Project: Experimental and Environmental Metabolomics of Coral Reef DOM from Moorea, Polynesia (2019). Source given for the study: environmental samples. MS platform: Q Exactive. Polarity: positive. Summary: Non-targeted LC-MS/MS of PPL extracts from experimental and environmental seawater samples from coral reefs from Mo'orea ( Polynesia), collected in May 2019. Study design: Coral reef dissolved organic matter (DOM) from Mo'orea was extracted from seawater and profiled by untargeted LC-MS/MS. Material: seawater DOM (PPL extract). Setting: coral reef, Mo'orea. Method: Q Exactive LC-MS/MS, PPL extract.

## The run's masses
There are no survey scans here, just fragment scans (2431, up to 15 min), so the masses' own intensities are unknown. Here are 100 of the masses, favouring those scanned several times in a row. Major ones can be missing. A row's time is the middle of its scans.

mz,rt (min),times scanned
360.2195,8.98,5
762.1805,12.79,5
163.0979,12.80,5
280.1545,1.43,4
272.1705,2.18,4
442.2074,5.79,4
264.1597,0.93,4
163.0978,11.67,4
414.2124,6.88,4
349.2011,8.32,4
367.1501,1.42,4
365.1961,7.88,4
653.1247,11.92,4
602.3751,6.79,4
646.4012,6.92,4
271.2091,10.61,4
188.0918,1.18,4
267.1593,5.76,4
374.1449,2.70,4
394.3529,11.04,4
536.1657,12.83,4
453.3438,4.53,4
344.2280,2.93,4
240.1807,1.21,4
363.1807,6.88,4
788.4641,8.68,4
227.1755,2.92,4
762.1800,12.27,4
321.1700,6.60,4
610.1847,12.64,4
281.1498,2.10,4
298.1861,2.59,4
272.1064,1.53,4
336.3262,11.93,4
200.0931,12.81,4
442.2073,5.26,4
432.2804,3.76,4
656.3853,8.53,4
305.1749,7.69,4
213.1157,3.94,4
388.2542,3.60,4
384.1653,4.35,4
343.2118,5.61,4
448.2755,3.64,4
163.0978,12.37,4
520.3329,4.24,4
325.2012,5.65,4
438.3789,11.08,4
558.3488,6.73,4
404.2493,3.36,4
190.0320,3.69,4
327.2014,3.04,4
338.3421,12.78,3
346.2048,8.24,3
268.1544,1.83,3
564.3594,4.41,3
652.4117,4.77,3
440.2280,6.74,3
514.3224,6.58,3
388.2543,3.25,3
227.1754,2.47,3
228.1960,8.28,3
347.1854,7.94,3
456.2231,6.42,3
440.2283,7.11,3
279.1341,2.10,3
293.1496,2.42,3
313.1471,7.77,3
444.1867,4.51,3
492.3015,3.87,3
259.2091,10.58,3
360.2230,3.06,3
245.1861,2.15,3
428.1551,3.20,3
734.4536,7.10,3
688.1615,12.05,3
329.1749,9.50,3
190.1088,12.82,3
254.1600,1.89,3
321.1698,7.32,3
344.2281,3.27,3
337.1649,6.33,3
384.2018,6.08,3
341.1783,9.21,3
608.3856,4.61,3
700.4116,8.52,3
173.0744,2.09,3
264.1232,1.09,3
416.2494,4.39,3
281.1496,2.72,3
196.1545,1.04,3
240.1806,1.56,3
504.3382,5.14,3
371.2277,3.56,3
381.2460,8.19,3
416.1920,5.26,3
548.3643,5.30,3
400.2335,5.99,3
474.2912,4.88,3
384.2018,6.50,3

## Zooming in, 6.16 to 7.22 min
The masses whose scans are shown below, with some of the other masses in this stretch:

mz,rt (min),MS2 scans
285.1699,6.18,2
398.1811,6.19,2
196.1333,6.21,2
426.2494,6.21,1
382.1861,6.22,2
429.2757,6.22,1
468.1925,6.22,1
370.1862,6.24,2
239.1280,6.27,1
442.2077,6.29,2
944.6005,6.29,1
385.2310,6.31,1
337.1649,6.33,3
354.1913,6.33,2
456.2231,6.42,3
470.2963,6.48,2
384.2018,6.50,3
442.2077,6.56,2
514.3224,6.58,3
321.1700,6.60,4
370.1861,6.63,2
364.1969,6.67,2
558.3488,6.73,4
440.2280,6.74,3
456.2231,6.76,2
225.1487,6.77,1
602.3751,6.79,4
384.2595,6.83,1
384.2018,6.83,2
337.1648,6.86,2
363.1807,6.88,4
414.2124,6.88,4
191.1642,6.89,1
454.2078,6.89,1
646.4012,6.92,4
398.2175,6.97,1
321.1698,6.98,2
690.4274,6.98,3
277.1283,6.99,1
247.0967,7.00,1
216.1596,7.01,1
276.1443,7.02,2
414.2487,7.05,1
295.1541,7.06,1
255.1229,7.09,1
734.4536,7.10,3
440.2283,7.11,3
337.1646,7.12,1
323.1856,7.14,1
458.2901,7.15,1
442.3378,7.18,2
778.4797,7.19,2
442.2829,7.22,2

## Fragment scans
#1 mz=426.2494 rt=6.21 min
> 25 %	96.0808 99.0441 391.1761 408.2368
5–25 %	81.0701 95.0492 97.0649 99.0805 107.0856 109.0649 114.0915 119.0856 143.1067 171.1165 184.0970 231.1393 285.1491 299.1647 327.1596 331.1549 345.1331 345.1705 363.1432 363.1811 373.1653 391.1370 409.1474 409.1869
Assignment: Best ion formula, uncertain: C22H36NO7+. A better scan would help confirm this.
Annotated peaks:
m/z 363.1811 C20H27O6+
m/z 345.1705 C20H25O5+
m/z 331.1549 C19H23O5+
m/z 327.1596 C20H23O4+
m/z 299.1647 C19H23O3+
m/z 184.0970 C9H14NO3+
m/z 171.1165 C13H15+
m/z 143.1067 C8H15O2+
m/z 119.0856 C9H11+
m/z 114.0915 C6H12NO+
m/z 109.0649 C7H9O+
m/z 107.0856 C8H11+
m/z 99.0805 C6H11O+
m/z 99.0441 C5H7O2+
m/z 97.0649 C6H9O+
m/z 96.0808 C6H10N+
m/z 95.0492 C6H7O+
m/z 81.0701 C6H9+

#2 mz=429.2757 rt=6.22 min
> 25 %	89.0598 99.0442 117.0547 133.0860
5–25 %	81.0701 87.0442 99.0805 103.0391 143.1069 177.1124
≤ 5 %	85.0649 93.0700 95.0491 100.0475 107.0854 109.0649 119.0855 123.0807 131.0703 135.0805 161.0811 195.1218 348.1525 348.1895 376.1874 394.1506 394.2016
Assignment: Small ions: 143.1069 C8H15O2+, 133.0860 C6H13O3+, 117.0547 C5H9O3+, 103.0391 C4H7O3+, 99.0805 C6H11O+, 99.0442 C5H7O2+, 89.0598 C4H9O2+, 87.0442 C4H7O2+, 81.0701 C6H9+.

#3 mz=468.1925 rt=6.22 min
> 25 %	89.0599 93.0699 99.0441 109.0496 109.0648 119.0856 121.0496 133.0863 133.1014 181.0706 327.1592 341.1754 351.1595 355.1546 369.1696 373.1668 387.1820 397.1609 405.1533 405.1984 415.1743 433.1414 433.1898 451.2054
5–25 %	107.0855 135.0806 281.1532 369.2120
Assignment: Small ions: 135.0806 C9H11O+, 133.1014 C10H13+, 133.0863 C6H13O3+, 121.0496 C4H9O4+, 119.0856 C9H11+, 109.0648 C7H9O+, 109.0496 C3H9O4+, 107.0855 C8H11+, 99.0441 C5H7O2+, 93.0699 C7H9+, 89.0599 C4H9O2+.

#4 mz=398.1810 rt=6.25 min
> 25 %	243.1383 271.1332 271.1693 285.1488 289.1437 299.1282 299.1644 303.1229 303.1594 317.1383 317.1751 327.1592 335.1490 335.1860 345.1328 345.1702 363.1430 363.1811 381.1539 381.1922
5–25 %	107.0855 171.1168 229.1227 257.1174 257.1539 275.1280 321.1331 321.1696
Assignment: Ion C19H28NO8+, likely [M+NH4]+ of C19H24O8; structure open.
Annotated peaks:
m/z 381.1539 C19H25O8+ (NH3 lost)
m/z 345.1328 C19H21O6+ (2 H2O + NH3 lost)
m/z 335.1490 C18H23O6+ (CH5NO2 lost)
m/z 321.1696 C18H25O5+ (CH3NO3 lost)
m/z 321.1331 C17H21O6+ (C2H7NO2 lost)
m/z 317.1383 C18H21O5+
m/z 303.1594 C18H23O4+ (CH5NO4 lost)
m/z 303.1229 C17H19O5+
m/z 299.1282 C18H19O4+
m/z 289.1437 C17H21O4+
m/z 285.1488 C18H21O3+
m/z 275.1280 C16H19O4+
m/z 271.1693 C18H23O2+
m/z 271.1332 C17H19O3+
m/z 257.1539 C17H21O2+
m/z 257.1174 C16H17O3+
m/z 243.1383 C16H19O2+
m/z 229.1227 C15H17O2+
m/z 171.1168 C13H15+
m/z 107.0855 C8H11+

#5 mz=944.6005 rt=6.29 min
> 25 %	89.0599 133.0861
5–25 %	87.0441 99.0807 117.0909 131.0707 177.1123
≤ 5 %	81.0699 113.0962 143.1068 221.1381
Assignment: Best ion formula, uncertain: C42H90NO21+.
Annotated peaks:
m/z 177.1123 C8H17O4+
m/z 143.1068 C8H15O2+
m/z 133.0861 C6H13O3+
m/z 131.0707 C6H11O3+
m/z 117.0909 C6H13O2+
m/z 113.0962 C7H13O+
m/z 99.0807 C6H11O+
m/z 89.0599 C4H9O2+
m/z 87.0441 C4H7O2+
m/z 81.0699 C6H9+

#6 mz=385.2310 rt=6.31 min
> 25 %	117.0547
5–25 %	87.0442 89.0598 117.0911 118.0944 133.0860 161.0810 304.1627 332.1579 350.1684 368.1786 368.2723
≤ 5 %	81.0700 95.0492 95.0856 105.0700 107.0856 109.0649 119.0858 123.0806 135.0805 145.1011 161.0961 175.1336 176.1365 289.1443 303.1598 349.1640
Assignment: Best ion formula, uncertain: C17H34N2NaO6+. This ion alone may not settle the call.
Annotated peaks:
m/z 175.1336 C9H19O3+
m/z 161.0961 C11H13O+
m/z 161.0810 C7H13O4+
m/z 133.0860 C6H13O3+
m/z 123.0806 C8H11O+
m/z 119.0858 C9H11+
m/z 117.0911 C6H13O2+
m/z 117.0547 C5H9O3+
m/z 109.0649 C7H9O+
m/z 107.0856 C8H11+
m/z 89.0598 C4H9O2+
m/z 87.0442 C4H7O2+

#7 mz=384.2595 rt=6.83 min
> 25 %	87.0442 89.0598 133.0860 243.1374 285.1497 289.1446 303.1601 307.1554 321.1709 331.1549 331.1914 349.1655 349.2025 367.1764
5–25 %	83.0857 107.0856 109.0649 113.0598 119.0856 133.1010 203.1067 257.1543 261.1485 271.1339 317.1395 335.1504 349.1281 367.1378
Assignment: Best ion formula, uncertain: C17H38NO8+. This spectrum alone may not be enough to confirm it. Much of the strong signal is not assigned to this ion.

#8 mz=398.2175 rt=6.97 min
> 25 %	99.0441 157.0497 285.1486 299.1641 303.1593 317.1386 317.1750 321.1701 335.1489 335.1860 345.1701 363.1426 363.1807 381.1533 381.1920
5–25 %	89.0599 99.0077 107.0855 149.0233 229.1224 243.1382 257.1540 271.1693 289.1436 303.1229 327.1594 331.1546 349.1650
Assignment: Ion C20H32NO7+, likely [M+NH4]+ of C20H28O7; structure open.
Annotated peaks:
m/z 381.1920 C20H29O7+ (NH3 lost)
m/z 363.1807 C20H27O6+ (H2O + NH3 lost)
m/z 349.1650 C19H25O6+
m/z 345.1701 C20H25O5+ (2 H2O + NH3 lost)
m/z 335.1860 C19H27O5+ (CH5NO2 lost)
m/z 335.1489 C18H23O6+
m/z 331.1546 C19H23O5+
m/z 327.1594 C20H23O4+
m/z 321.1701 C18H25O5+ (C2H7NO2 lost)
m/z 317.1750 C19H25O4+
m/z 317.1386 C18H21O5+
m/z 303.1593 C18H23O4+
m/z 303.1229 C17H19O5+
m/z 299.1641 C19H23O3+
m/z 289.1436 C17H21O4+
m/z 285.1486 C18H21O3+
m/z 271.1693 C18H23O2+
m/z 257.1540 C17H21O2+
m/z 157.0497 C7H9O4+
m/z 149.0233 C8H5O3+
m/z 107.0855 C8H11+
m/z 99.0441 C5H7O2+
m/z 99.0077 C4H3O3+
m/z 89.0599 C4H9O2+

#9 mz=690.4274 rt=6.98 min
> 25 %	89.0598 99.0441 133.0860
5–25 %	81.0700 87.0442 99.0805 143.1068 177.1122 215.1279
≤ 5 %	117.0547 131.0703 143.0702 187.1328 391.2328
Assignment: Ion C31H64NO15+, likely [M+NH4]+ of C31H60O15; structure open. Class: Organooxygen compounds.
Annotated peaks:
m/z 215.1279 C11H19O4+
m/z 187.1328 C10H19O3+
m/z 177.1122 C8H17O4+
m/z 143.1068 C8H15O2+
m/z 133.0860 C6H13O3+
m/z 131.0703 C6H11O3+
m/z 117.0547 C5H9O3+
m/z 99.0805 C6H11O+
m/z 99.0441 C5H7O2+
m/z 89.0598 C4H9O2+
m/z 87.0442 C4H7O2+
m/z 81.0700 C6H9+
Possible structures for C31H60O15 [M+NH4]+ (probability):
0.19 C#CCOCCOCCOCCOCCOCCOCCOCCOCCOCCOCCOCCOCCOCCOCCO
0.06 C=CC(=O)OCCOCCOCCOCCOCCOCCOCCOCCOCCOCCOCCOCCOCCOCC
0.75 other

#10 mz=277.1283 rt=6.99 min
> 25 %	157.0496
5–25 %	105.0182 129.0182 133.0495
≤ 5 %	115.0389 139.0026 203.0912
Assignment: Level 2: Triethyl citrate | C12H20O7 | [M+H]+ | CCOC(=O)CC(O)(CC(=O)OCC)C(=O)OCC. Class: Carboxylic acids and derivatives.
Annotated peaks:
m/z 203.0912 C9H15O5+ (C3H6O2 lost)
m/z 157.0496 C7H9O4+
m/z 133.0495 C5H9O4+
m/z 129.0182 C5H5O4+
m/z 115.0389 C5H7O3+
m/z 105.0182 C3H5O4+

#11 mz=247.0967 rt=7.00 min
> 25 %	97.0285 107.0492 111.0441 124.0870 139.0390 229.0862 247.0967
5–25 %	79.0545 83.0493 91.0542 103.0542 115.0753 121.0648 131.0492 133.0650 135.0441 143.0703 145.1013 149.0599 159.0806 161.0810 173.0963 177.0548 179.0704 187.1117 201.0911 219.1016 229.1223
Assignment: Ion formula C14H15O4+; adduct and structure open.
Annotated peaks:
m/z 247.0967 C14H15O4+ (precursor)
m/z 229.0862 C14H13O3+ (H2O lost)
m/z 219.1016 C13H15O3+ (CO lost)
m/z 201.0911 C13H13O2+ (CH2O2 lost)
m/z 179.0704 C10H11O3+ (C4H4O lost)
m/z 177.0548 C10H9O3+ (C4H6O lost)
m/z 173.0963 C12H13O+ (C2H2O3 lost)
m/z 159.0806 C11H11O+ (C3H4O3 lost)
m/z 149.0599 C9H9O2+ (C5H6O2 lost)
m/z 145.1013 C11H13+
m/z 143.0703 C7H11O3+
m/z 139.0390 C7H7O3+
m/z 135.0441 C8H7O2+
m/z 133.0650 C9H9O+
m/z 131.0492 C9H7O+
m/z 121.0648 C8H9O+
m/z 115.0753 C6H11O2+
m/z 111.0441 C6H7O2+
m/z 107.0492 C7H7O+
m/z 103.0542 C8H7+
m/z 97.0285 C5H5O2+
m/z 91.0542 C7H7+
m/z 83.0493 C5H7O+
m/z 79.0545 C6H7+

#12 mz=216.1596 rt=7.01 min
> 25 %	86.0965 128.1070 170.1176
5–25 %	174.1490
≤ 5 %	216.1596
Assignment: Ethyl 3-(N-butylacetamido)propionate, CCCCN(CCC(=O)OCC)C(C)=O; C11H21NO3, [M+H]+. No standard was run. Class: Carboxylic acids and derivatives.
Annotated peaks:
m/z 216.1596 C11H22NO3+ (precursor)
m/z 174.1490 C9H20NO2+ (C2H2O lost)
m/z 170.1176 C9H16NO2+ (C2H6O lost)
m/z 128.1070 C7H14NO+ (*CN(CCCC)C(C)=O)
m/z 86.0965 C5H12N+
Possible structures for C11H21NO3 [M+H]+ (probability):
0.96 Ethyl 3-(N-butylacetamido)propionate, CCCCN(CCC(=O)OCC)C(C)=O
0.04 other

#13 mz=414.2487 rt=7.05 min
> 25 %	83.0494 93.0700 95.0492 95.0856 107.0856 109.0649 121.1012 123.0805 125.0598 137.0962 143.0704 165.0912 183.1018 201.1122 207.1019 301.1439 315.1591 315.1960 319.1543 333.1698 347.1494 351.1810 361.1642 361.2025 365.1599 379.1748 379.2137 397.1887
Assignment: Ion formula C21H36NO7+; adduct and structure open.
Annotated peaks:
m/z 351.1810 C19H27O6+
m/z 333.1698 C19H25O5+
m/z 319.1543 C18H23O5+
m/z 315.1960 C20H27O3+
m/z 315.1591 C19H23O4+
m/z 301.1439 C18H21O4+
m/z 207.1019 C12H15O3+
m/z 201.1122 C10H17O4+
m/z 183.1018 C10H15O3+
m/z 165.0912 C10H13O2+
m/z 143.0704 C7H11O3+
m/z 137.0962 C9H13O+
m/z 125.0598 C7H9O2+
m/z 123.0805 C8H11O+
m/z 121.1012 C9H13+
m/z 109.0649 C7H9O+
m/z 107.0856 C8H11+
m/z 95.0856 C7H11+
m/z 95.0492 C6H7O+
m/z 93.0700 C7H9+
m/z 83.0494 C5H7O+

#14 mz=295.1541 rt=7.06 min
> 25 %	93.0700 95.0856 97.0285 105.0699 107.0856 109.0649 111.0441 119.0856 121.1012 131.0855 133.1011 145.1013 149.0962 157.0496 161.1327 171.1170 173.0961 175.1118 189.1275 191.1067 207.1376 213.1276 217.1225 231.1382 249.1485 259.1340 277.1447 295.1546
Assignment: Ion formula C16H23O5+; adduct and structure open.
Annotated peaks:
m/z 295.1546 C16H23O5+ (precursor)
m/z 259.1340 C16H19O3+ (2 H2O lost)
m/z 249.1485 C15H21O3+ (CH2O2 lost)
m/z 231.1382 C15H19O2+ (CH2O2 + H2O lost)
m/z 217.1225 C14H17O2+ (C2H6O3 lost)
m/z 213.1276 C15H17O+
m/z 207.1376 C13H19O2+ (C3H4O3 lost)
m/z 191.1067 C12H15O2+
m/z 189.1275 C13H17O+
m/z 175.1118 C12H15O+
m/z 173.0961 C12H13O+
m/z 171.1170 C13H15+
m/z 161.1327 C12H17+
m/z 157.0496 C7H9O4+
m/z 149.0962 C10H13O+
m/z 145.1013 C11H13+
m/z 133.1011 C10H13+
m/z 131.0855 C10H11+
m/z 121.1012 C9H13+
m/z 119.0856 C9H11+
m/z 111.0441 C6H7O2+
m/z 109.0649 C7H9O+
m/z 107.0856 C8H11+
m/z 105.0699 C8H9+
m/z 97.0285 C5H5O2+
m/z 95.0856 C7H11+
m/z 93.0700 C7H9+

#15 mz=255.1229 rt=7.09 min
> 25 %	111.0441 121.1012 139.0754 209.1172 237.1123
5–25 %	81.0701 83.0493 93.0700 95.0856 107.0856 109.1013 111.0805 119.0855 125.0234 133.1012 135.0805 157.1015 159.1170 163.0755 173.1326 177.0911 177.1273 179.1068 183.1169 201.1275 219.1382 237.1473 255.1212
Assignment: Ion C13H19O5+, likely [M+H]+ of C13H18O5; structure open.
Annotated peaks:
m/z 255.1212 C13H19O5+ (precursor)
m/z 237.1123 C13H17O4+ (H2O lost)
m/z 209.1172 C12H17O3+ (CH2O2 lost)
m/z 179.1068 C11H15O2+ (C2H4O3 lost)
m/z 177.1273 C12H17O+ (CH2O4 lost)
m/z 177.0911 C11H13O2+ (C2H6O3 lost)
m/z 163.0755 C10H11O2+ (C3H8O3 lost)
m/z 159.1170 C12H15+ (CH4O5 lost)
m/z 157.1015 C12H13+
m/z 139.0754 C8H11O2+
m/z 135.0805 C9H11O+
m/z 133.1012 C10H13+
m/z 125.0234 C6H5O3+
m/z 121.1012 C9H13+
m/z 119.0855 C9H11+
m/z 111.0805 C7H11O+
m/z 111.0441 C6H7O2+
m/z 109.1013 C8H13+
m/z 107.0856 C8H11+
m/z 95.0856 C7H11+
m/z 93.0700 C7H9+
m/z 83.0493 C5H7O+
m/z 81.0701 C6H9+

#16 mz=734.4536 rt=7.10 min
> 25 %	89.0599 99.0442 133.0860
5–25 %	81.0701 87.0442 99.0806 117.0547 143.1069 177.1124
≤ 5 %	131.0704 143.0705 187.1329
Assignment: Ion C33H68NO16+, likely [M+NH4]+ of C33H64O16; structure open.
Annotated peaks:
m/z 177.1124 C8H17O4+
m/z 143.1069 C8H15O2+
m/z 133.0860 C6H13O3+
m/z 117.0547 C5H9O3+
m/z 99.0806 C6H11O+
m/z 99.0442 C5H7O2+
m/z 89.0599 C4H9O2+
m/z 87.0442 C4H7O2+
m/z 81.0701 C6H9+

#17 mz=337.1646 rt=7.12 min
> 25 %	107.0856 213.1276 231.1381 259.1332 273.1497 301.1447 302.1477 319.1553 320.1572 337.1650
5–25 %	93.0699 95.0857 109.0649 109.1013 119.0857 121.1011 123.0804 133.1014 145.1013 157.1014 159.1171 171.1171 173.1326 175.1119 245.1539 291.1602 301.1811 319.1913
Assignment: Ion C18H25O6+, likely [M+H]+ of C18H24O6; structure open.
Annotated peaks:
m/z 337.1650 C18H25O6+ (precursor)
m/z 291.1602 C17H23O4+ (CH2O2 lost)
m/z 273.1497 C17H21O3+ (CH2O2 + H2O lost)
m/z 259.1332 C16H19O3+ (C2H6O3 lost)
m/z 245.1539 C16H21O2+ (C2H4O4 lost)
m/z 231.1381 C15H19O2+
m/z 213.1276 C15H17O+
m/z 175.1119 C12H15O+
m/z 173.1326 C13H17+
m/z 171.1171 C13H15+
m/z 159.1171 C12H15+
m/z 157.1014 C12H13+
m/z 145.1013 C11H13+
m/z 133.1014 C10H13+
m/z 123.0804 C8H11O+
m/z 121.1011 C9H13+
m/z 119.0857 C9H11+
m/z 109.1013 C8H13+
m/z 109.0649 C7H9O+
m/z 107.0856 C8H11+
m/z 95.0857 C7H11+
m/z 93.0699 C7H9+

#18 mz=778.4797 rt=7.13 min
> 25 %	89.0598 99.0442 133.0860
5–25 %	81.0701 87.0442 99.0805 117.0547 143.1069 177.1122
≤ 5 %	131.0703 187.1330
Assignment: Ion C35H72NO17+, likely [M+NH4]+ of C35H68O17; structure open.
Annotated peaks:
m/z 177.1122 C8H17O4+
m/z 143.1069 C8H15O2+
m/z 133.0860 C6H13O3+
m/z 117.0547 C5H9O3+
m/z 99.0805 C6H11O+
m/z 99.0442 C5H7O2+
m/z 89.0598 C4H9O2+
m/z 87.0442 C4H7O2+
m/z 81.0701 C6H9+
Possible structures for C35H68O17 [M+NH4]+ (probability):
0.16 C#CCOCCOCCOCCOCCOCCOCCOCCOCCOCCOCCOCCOCCOCCOCCOCCOCCO
0.84 other

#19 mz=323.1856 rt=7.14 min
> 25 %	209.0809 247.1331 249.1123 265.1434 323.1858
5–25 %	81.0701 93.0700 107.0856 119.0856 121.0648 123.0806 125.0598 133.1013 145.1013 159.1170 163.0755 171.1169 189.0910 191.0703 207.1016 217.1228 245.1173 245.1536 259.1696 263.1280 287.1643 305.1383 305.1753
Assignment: Ion C18H27O5+, likely [M+H]+ of C18H26O5; structure open.
Annotated peaks:
m/z 323.1858 C18H27O5+ (precursor)
m/z 305.1753 C18H25O4+ (H2O lost)
m/z 287.1643 C18H23O3+ (2 H2O lost)
m/z 265.1434 C15H21O4+ (C3H6O lost)
m/z 263.1280 C15H19O4+ (C3H8O lost)
m/z 259.1696 C17H23O2+ (CH2O2 + H2O lost)
m/z 249.1123 C14H17O4+ (C4H10O lost)
m/z 247.1331 C15H19O3+ (C3H8O2 lost)
m/z 245.1536 C16H21O2+ (C2H6O3 lost)
m/z 245.1173 C15H17O3+
m/z 217.1228 C14H17O2+
m/z 209.0809 C11H13O4+
m/z 207.1016 C12H15O3+
m/z 191.0703 C11H11O3+
m/z 189.0910 C12H13O2+
m/z 171.1169 C13H15+
m/z 163.0755 C10H11O2+
m/z 159.1170 C12H15+
m/z 145.1013 C11H13+
m/z 133.1013 C10H13+
m/z 125.0598 C7H9O2+
m/z 123.0806 C8H11O+
m/z 121.0648 C8H9O+
m/z 119.0856 C9H11+
m/z 107.0856 C8H11+
m/z 93.0700 C7H9+
m/z 81.0701 C6H9+

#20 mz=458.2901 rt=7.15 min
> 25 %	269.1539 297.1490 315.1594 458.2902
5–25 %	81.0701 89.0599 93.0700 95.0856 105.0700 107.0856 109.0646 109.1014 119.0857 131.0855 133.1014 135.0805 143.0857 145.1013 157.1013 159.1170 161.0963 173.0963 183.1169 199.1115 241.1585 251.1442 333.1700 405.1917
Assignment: Ion formula C27H40NO5+; adduct and structure open.
Annotated peaks:
m/z 458.2902 C27H40NO5+ (precursor)
m/z 333.1700 C19H25O5+
m/z 315.1594 C19H23O4+
m/z 297.1490 C19H21O3+
m/z 269.1539 C18H21O2+
m/z 251.1442 C18H19O+
m/z 241.1585 C17H21O+
m/z 199.1115 C14H15O+
m/z 183.1169 C14H15+
m/z 173.0963 C12H13O+
m/z 161.0963 C11H13O+
m/z 159.1170 C12H15+
m/z 157.1013 C12H13+
m/z 145.1013 C11H13+
m/z 143.0857 C11H11+
m/z 135.0805 C9H11O+
m/z 133.1014 C10H13+
m/z 131.0855 C10H11+
m/z 119.0857 C9H11+
m/z 109.1014 C8H13+
m/z 109.0646 C7H9O+
m/z 107.0856 C8H11+
m/z 105.0700 C8H9+
m/z 95.0856 C7H11+
m/z 93.0700 C7H9+
m/z 81.0701 C6H9+

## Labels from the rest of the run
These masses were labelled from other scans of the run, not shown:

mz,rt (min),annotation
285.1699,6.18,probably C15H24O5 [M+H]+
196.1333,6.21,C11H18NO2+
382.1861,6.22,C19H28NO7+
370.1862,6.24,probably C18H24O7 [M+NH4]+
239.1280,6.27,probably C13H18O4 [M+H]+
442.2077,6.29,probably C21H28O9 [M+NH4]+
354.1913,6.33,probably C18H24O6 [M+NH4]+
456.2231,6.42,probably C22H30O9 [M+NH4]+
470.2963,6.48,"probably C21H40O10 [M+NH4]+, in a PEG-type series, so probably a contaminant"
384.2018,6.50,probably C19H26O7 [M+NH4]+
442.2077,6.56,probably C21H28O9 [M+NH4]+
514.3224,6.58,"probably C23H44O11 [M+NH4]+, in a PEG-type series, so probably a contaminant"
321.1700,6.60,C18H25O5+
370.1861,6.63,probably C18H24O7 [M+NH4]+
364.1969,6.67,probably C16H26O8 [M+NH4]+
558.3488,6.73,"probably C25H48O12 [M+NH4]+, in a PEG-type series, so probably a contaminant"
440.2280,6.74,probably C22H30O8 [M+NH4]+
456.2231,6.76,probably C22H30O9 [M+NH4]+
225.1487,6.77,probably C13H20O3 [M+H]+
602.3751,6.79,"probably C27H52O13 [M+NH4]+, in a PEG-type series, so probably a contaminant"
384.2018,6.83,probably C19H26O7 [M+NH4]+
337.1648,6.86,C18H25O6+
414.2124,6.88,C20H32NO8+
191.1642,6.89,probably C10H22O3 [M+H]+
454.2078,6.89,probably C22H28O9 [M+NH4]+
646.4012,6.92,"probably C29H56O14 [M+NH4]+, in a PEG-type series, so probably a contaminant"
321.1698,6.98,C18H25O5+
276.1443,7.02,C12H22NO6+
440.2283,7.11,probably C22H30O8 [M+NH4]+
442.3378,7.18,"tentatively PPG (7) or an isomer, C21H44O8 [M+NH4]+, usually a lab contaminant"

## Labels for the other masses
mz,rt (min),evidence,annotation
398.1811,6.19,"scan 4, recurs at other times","probably C19H24O8 [M+NH4]+ (perhaps background, or a peak's tail)"
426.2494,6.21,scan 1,tentatively C22H36NO7+
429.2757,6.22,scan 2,not assigned
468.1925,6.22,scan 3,not assigned
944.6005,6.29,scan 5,tentatively C42H90NO21+
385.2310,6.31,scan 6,tentatively C17H34N2NaO6+
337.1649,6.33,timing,probably [M+H]+ of the molecule that gives 354.1913 (C18H24O6)
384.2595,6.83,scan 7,tentatively C17H38NO8+ (the spectrum may be mixed)
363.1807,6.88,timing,probably [M+H-H2O]+ of the molecule that gives 398.2175 (C20H28O7)
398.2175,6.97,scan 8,probably C20H28O7 [M+NH4]+
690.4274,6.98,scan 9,"probably C31H60O15 [M+NH4]+, in a PEG-type series, so probably a contaminant"
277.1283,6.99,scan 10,"putatively Triethyl citrate, C12H20O7 [M+H]+, usually a lab contaminant"
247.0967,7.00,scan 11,C14H15O4+
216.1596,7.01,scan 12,"Ethyl 3-(N-butylacetamido)propionate, C11H21NO3 [M+H]+"
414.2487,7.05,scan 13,C21H36NO7+
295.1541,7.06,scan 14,C16H23O5+
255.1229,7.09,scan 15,probably C13H18O5 [M+H]+
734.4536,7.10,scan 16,"probably C33H64O16 [M+NH4]+, in a PEG-type series, so probably a contaminant"
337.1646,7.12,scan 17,probably C18H24O6 [M+H]+
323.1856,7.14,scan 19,probably C18H26O5 [M+H]+
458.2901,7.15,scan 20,C27H40NO5+
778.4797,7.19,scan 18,"probably C35H68O17 [M+NH4]+, in a PEG-type series, so probably a contaminant"
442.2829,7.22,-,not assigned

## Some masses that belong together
- At 6.33 min, 2 masses probably come from one molecule, C18H24O6: 354.1913 [M+NH4]+ and 337.1649 [M+H]+.
- At 6.97 min, 2 masses probably come from one molecule, C20H28O7: 398.2175 [M+NH4]+ and 363.1807 [M+H-H2O]+.